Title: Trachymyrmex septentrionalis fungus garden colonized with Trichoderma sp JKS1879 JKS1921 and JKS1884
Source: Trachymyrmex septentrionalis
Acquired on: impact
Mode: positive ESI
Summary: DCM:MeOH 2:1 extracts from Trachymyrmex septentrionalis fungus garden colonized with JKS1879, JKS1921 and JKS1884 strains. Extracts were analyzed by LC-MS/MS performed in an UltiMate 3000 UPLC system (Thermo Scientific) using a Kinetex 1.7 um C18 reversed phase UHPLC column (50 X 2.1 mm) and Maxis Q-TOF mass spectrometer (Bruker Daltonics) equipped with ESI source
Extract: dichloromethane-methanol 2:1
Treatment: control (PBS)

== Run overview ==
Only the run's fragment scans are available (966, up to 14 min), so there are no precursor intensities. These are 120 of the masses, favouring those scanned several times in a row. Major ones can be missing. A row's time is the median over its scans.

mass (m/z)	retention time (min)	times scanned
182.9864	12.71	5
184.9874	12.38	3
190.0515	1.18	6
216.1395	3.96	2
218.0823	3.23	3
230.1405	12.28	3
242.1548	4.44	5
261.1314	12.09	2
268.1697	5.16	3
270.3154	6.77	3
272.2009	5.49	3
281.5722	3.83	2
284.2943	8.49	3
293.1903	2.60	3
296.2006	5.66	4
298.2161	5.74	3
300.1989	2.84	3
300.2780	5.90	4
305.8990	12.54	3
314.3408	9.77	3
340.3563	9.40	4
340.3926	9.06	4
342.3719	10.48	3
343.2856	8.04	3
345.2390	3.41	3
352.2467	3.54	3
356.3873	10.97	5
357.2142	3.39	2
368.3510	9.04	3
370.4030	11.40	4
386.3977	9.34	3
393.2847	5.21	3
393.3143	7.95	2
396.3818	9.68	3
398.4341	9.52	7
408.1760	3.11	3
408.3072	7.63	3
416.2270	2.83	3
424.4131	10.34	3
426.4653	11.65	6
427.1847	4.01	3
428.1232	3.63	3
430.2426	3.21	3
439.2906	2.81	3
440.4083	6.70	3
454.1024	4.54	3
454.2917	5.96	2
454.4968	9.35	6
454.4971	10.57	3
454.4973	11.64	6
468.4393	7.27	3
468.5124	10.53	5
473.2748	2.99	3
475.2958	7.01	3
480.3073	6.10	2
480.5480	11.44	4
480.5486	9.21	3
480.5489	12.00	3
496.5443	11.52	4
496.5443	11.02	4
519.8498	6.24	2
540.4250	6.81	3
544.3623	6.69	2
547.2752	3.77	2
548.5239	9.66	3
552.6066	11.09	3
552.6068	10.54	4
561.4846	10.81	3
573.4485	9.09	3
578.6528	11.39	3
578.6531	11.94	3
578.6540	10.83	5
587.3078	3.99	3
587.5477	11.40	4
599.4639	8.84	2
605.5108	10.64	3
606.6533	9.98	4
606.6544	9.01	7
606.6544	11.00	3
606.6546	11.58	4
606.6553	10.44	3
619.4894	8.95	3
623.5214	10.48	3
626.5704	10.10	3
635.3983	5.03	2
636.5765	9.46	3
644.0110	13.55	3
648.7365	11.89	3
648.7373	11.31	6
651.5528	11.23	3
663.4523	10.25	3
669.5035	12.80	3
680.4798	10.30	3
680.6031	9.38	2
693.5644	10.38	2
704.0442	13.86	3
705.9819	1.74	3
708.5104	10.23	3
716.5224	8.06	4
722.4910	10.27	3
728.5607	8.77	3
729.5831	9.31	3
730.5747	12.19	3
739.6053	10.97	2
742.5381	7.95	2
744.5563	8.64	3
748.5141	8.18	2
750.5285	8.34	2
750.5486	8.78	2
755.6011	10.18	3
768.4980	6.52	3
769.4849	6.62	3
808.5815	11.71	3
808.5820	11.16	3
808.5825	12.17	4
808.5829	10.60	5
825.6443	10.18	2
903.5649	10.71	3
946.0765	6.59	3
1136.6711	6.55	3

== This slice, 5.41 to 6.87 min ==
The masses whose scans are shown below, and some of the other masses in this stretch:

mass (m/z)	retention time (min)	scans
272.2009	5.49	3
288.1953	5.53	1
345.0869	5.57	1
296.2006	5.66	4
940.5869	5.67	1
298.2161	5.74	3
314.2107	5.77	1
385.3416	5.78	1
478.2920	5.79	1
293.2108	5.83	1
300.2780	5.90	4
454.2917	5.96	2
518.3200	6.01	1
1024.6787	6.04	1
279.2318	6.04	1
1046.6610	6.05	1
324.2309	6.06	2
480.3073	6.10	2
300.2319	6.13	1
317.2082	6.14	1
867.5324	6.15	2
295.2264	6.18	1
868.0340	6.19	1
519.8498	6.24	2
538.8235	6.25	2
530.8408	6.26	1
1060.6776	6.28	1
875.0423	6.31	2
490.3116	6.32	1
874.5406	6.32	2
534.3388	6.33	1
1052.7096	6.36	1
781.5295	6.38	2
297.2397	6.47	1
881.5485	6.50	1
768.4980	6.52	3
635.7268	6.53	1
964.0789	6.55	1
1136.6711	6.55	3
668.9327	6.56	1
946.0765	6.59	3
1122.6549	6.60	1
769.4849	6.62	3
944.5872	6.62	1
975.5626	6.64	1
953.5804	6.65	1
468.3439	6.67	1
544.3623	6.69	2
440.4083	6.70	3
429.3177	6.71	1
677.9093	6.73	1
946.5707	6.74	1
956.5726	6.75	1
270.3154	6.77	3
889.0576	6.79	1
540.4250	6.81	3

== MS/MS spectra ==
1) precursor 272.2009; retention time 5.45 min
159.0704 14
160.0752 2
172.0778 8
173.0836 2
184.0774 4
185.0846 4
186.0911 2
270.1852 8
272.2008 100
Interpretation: Tentatively 2-Nonylquinolin-4(1h)-One, CCCCCCCCCc1cc(=O)c2ccccc2[nH]1 (C18H25NO, [M+H]+).

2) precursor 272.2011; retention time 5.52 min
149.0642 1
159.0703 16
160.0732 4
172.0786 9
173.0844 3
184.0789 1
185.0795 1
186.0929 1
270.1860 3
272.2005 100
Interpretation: Ion formula C18H26NO+; adduct and structure open. A better scan would help confirm this.

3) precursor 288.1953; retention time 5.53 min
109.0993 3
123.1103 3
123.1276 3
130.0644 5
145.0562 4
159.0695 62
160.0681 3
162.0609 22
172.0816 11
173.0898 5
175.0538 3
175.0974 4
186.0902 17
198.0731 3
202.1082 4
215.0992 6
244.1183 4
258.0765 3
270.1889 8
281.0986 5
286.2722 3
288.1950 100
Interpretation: Ion formula C18H26NO2+; adduct and structure open. Estimated probability 0.94.
Peak assignments:
270.1889 = C18H24NO+ (loss of H2O)
288.1950 = precursor

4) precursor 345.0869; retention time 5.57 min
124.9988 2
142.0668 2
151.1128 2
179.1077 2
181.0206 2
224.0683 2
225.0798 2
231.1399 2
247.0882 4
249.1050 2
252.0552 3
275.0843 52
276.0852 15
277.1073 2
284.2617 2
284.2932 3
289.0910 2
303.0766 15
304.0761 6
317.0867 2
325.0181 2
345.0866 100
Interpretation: Ion formula probably C20H13N2O4+. Estimated probability 0.61.
Peak assignments:
247.0882 = C16H11N2O+ (loss of C4H2O3)
275.0843 = C17H11N2O2+ (loss of C3H2O2)
303.0766 = C18H11N2O3+ (loss of C2H2O)
345.0866 = precursor

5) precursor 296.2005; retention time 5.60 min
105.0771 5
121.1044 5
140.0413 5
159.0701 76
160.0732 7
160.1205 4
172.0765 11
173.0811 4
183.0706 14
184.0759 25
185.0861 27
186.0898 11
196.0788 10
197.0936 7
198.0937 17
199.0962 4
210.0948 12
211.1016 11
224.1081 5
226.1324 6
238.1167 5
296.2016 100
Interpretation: Candidate ion formulas, none certain: C20H26NO+, score 0.91. The first would be C20H25NO as [M+H]+. Assuming C20H26NO+: assigned product ions: 224.1081 C15H14NO+, 198.0937 C13H12NO+, 184.0759 C12H10NO+, 172.0765 C11H10NO+.

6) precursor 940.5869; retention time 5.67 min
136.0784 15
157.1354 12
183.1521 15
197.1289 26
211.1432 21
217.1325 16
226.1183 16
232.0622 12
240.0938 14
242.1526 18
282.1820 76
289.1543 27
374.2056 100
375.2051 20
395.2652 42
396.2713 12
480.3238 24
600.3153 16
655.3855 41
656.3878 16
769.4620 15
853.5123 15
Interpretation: Fragments with one fitting formula: 157.1354 C8H17N2O+.

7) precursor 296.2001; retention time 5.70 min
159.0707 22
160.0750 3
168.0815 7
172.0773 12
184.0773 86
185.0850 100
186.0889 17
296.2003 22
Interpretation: Precursor ion composition C20H26NO+; no structure assigned.
Peak assignments:
168.0815 = C12H10N+
172.0773 = C11H10NO+
184.0773 = C12H10NO+
296.2003 = precursor

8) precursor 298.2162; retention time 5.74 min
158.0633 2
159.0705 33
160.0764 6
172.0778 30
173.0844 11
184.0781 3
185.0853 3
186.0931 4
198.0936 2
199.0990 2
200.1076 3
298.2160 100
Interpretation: Tentatively CCCCCCCCC=CCc1cc(=O)c2ccccc2[nH]1 or a related isomer (C20H27NO, [M+H]+). Estimated probability 0.53. Likely class: Quinolines and derivatives.
Peak assignments:
172.0778 = C11H10NO+
184.0781 = C12H10NO+
186.0931 = C12H12NO+
198.0936 = C13H12NO+
200.1076 = C13H14NO+ (loss of C7H14)
298.2160 = precursor

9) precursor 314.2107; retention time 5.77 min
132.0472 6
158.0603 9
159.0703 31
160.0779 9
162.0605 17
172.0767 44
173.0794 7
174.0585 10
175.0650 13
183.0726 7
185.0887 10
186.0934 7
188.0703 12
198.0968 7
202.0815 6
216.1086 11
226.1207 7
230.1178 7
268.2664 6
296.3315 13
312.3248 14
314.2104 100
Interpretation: Ion formula probably C20H28NO2+. Another ion of the same compound would help confirm this.

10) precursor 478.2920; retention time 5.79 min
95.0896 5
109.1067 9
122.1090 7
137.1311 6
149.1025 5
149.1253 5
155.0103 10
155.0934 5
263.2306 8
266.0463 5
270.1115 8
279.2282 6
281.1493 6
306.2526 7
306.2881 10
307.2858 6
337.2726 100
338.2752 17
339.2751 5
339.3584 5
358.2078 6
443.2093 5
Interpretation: Fragments are those of a lysophosphatidylethanolamine. Mass fits LPE 18:2, C23H44NO7P, as [M+H]+. The chain is known only by its carbons and double bonds.
Peak assignments:
155.0103 = C3H8O5P+
270.1115 = C9H21NO6P+

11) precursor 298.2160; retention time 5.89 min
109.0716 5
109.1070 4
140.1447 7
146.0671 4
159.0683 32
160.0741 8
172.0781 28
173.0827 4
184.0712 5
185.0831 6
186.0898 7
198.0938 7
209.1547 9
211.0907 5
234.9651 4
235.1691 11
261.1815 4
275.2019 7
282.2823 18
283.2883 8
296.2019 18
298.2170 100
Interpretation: Ion C20H28NO+, likely [M+H]+ of C20H27NO; structure open.

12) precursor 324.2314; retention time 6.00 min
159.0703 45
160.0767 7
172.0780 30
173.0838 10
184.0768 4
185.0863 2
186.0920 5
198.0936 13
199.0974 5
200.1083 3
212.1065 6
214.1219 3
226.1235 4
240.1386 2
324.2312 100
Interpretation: Ion formula probably C22H30NO+. Estimated probability 0.67.
Peak assignments:
160.0767 = C10H10NO+
172.0780 = C11H10NO+
184.0768 = C12H10NO+
186.0920 = C12H12NO+
198.0936 = C13H12NO+
200.1083 = C13H14NO+
212.1065 = C14H14NO+
226.1235 = C15H16NO+ (loss of C7H14)
240.1386 = C16H18NO+ (loss of C6H12)
324.2312 = precursor

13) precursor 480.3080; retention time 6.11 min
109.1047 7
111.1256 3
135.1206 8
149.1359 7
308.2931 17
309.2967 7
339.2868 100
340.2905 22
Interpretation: Ion formula C23H47NO7P+; adduct and structure open. A better scan would help confirm this.

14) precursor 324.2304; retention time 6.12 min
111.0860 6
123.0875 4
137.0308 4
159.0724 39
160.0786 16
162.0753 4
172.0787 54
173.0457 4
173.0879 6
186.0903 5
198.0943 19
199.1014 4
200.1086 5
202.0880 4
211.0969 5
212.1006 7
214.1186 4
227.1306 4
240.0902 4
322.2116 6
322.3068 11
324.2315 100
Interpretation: Ion formula probably C22H30NO+. Much of the strong signal is not assigned to this ion.

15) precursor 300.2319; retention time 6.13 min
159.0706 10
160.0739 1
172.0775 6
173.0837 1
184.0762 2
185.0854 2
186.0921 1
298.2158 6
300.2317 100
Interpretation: Ion formula C20H30NO+; adduct and structure open.

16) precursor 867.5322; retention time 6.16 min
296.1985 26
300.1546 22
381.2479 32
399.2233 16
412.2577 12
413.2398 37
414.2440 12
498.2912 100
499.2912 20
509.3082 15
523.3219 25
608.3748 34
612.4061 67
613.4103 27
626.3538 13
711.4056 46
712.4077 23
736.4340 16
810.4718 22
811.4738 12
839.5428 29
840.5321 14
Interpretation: Losses from the precursor: CO to 839.5428, C4H8 to 811.4738.

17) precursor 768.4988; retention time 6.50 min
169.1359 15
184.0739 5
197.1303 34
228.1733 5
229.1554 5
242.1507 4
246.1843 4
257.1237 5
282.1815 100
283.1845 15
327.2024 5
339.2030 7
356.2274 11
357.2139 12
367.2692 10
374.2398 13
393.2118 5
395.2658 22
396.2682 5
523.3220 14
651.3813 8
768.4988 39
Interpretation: Ion formula probably C36H66N9O9+. Estimated probability 0.55.
Peak assignments:
169.1359 = C9H17N2O+
197.1303 = C10H17N2O2+
229.1554 = C11H21N2O3+
242.1507 = C11H20N3O3+
523.3220 = C20H43N8O8+
651.3813 = C30H51N8O8+
768.4988 = precursor

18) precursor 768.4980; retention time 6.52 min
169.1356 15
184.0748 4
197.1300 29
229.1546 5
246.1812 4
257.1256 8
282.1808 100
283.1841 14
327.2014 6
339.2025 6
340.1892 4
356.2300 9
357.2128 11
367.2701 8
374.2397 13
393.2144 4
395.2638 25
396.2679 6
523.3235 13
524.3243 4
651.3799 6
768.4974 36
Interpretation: Ion formula probably C36H66N9O9+. Estimated probability 0.55.
Peak assignments:
169.1356 = C9H17N2O+
197.1300 = C10H17N2O2+
651.3799 = C31H51N6O9+
768.4974 = precursor

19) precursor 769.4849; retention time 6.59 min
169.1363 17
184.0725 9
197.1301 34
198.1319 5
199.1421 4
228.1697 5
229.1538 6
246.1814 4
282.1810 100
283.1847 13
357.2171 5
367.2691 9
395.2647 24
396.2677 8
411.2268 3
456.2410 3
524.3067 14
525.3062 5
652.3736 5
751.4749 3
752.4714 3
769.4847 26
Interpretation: Ion formula probably C36H65N8O10+. Estimated probability 0.60.
Peak assignments:
197.1301 = C10H17N2O2+
246.1814 = C11H24N3O3+
652.3736 = C30H50N7O9+
769.4847 = precursor

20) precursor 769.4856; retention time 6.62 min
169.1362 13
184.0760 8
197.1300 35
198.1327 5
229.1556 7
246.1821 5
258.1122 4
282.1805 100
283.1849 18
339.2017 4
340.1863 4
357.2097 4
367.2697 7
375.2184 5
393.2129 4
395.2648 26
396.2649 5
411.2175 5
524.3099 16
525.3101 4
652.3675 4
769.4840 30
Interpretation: Ion formula probably C36H65N8O10+. Estimated probability 0.60.
Peak assignments:
184.0760 = C12H10NO+
197.1300 = C10H17N2O2+
229.1556 = C11H21N2O3+
246.1821 = C11H24N3O3+
769.4840 = precursor

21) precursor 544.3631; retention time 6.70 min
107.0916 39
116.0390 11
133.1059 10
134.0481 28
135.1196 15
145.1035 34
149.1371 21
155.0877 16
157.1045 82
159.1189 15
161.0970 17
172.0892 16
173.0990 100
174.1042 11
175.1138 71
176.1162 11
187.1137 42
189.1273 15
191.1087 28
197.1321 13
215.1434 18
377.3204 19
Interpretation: Ion formula probably C32H50NO6+. Much of the strong signal is not assigned to this ion.

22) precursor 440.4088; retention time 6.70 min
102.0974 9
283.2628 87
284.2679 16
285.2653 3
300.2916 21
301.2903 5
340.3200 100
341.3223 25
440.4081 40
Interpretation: Ion C27H54NO3+, likely [M+H]+ of C27H53NO3; structure open. Estimated probability 0.86.
Peak assignments:
283.2628 = C18H35O2+
300.2916 = C18H38NO2+
340.3200 = C21H42NO2+
440.4081 = precursor
Possible structures for C27H53NO3 [M+H]+ (probability):
CCCCCCCCCCCCCCCC(=O)OCCN1C(C)(C)CC(O)CC1(C)C (in silico), p=22%
something else, p=78%

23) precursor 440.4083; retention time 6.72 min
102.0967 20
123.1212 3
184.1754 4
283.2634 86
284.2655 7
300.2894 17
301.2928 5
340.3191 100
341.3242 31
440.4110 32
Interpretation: Ion formula C27H54NO3+; adduct and structure open. A better scan would help confirm this.

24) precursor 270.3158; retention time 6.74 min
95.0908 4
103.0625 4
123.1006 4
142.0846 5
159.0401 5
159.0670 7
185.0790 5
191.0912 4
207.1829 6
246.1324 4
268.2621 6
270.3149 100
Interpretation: Ion formula probably C18H40N+.

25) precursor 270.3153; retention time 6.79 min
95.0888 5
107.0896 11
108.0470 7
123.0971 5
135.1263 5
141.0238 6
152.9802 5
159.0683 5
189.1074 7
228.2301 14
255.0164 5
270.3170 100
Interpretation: Ion formula probably C18H40N+.

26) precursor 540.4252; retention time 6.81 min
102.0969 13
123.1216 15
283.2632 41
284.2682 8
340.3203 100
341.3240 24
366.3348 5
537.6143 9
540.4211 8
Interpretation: Ion C31H58NO6+, likely [M+H]+ of C31H57NO6; structure open. Estimated probability 0.81.
Peak assignments:
283.2632 = C18H35O2+
340.3203 = C21H42NO2+
Possible structures for C31H57NO6 [M+H]+ (probability):
CCCCCCCCCCCCCCCC(=O)OCCN1C(C)(C)CC(OC(=O)CCC(=O)O)CC1(C)C (in silico), p=23%
something else, p=77%

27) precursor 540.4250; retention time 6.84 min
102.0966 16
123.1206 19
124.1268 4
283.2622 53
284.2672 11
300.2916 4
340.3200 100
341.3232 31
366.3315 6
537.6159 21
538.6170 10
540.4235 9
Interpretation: Ion formula C31H58NO6+; adduct and structure open. A better scan would help confirm this.

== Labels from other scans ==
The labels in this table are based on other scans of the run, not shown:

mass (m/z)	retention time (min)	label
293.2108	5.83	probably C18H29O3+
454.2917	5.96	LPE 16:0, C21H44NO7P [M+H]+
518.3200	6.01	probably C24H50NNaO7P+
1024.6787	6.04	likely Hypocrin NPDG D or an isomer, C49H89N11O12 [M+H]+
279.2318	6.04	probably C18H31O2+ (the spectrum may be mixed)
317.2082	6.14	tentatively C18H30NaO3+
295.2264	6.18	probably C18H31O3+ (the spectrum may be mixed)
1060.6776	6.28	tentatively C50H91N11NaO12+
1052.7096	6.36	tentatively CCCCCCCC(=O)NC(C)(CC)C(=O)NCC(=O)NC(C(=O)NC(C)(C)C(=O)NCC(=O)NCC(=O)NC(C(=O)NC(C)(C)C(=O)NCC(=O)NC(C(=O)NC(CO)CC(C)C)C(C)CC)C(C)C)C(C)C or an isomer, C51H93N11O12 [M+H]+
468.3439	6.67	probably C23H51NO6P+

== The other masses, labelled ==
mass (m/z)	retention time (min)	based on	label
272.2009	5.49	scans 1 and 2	tentatively 2-Nonylquinolin-4(1h)-One, C18H25NO [M+H]+
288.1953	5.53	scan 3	C18H26NO2+
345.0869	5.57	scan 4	tentatively C20H13N2O4+
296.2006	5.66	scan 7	C20H26NO+
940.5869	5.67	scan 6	unknown
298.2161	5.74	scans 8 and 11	tentatively CCCCCCCCC=CCc1cc(=O)c2ccccc2[nH]1 or an isomer, C20H27NO [M+H]+
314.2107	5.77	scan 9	tentatively C20H28NO2+
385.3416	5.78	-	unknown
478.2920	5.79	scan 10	LPE 18:2, C23H44NO7P [M+H]+
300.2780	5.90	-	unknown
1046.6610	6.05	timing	probably [M+Na]+ of the molecule that gives 1024.6787 (likely Hypocrin NPDG D or an isomer)
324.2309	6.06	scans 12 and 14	tentatively C22H30NO+
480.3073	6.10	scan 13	probably C23H47NO7P+
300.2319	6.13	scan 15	probably C20H30NO+
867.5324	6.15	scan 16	unknown
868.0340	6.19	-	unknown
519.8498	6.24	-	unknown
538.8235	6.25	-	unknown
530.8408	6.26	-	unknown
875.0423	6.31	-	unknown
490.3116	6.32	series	probably a PEG-type polymer or detergent, one of a series 44.026 Da apart in neutral mass
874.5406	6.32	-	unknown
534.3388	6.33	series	probably a PEG-type polymer or detergent, one of a series 44.026 Da apart in neutral mass
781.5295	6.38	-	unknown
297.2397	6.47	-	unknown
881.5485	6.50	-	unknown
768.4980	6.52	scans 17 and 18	tentatively C36H66N9O9+
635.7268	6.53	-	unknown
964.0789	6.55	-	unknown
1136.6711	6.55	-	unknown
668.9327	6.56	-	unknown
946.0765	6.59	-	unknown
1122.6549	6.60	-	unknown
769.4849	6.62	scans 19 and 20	tentatively C36H65N8O10+
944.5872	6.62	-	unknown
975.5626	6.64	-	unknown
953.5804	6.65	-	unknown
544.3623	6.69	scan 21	tentatively C32H50NO6+ (the spectrum may be mixed)
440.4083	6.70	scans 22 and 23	probably C27H53NO3 [M+H]+
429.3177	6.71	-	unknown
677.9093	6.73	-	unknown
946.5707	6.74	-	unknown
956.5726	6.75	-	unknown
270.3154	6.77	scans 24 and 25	tentatively C18H40N+
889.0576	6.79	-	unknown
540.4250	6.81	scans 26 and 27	probably C31H57NO6 [M+H]+

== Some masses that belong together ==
- At 6.04 min, 2 masses probably come from one molecule, likely Hypocrin NPDG D or an isomer (C49H89N11O12): 1024.6787 [M+H]+ and 1046.6610 [M+Na]+.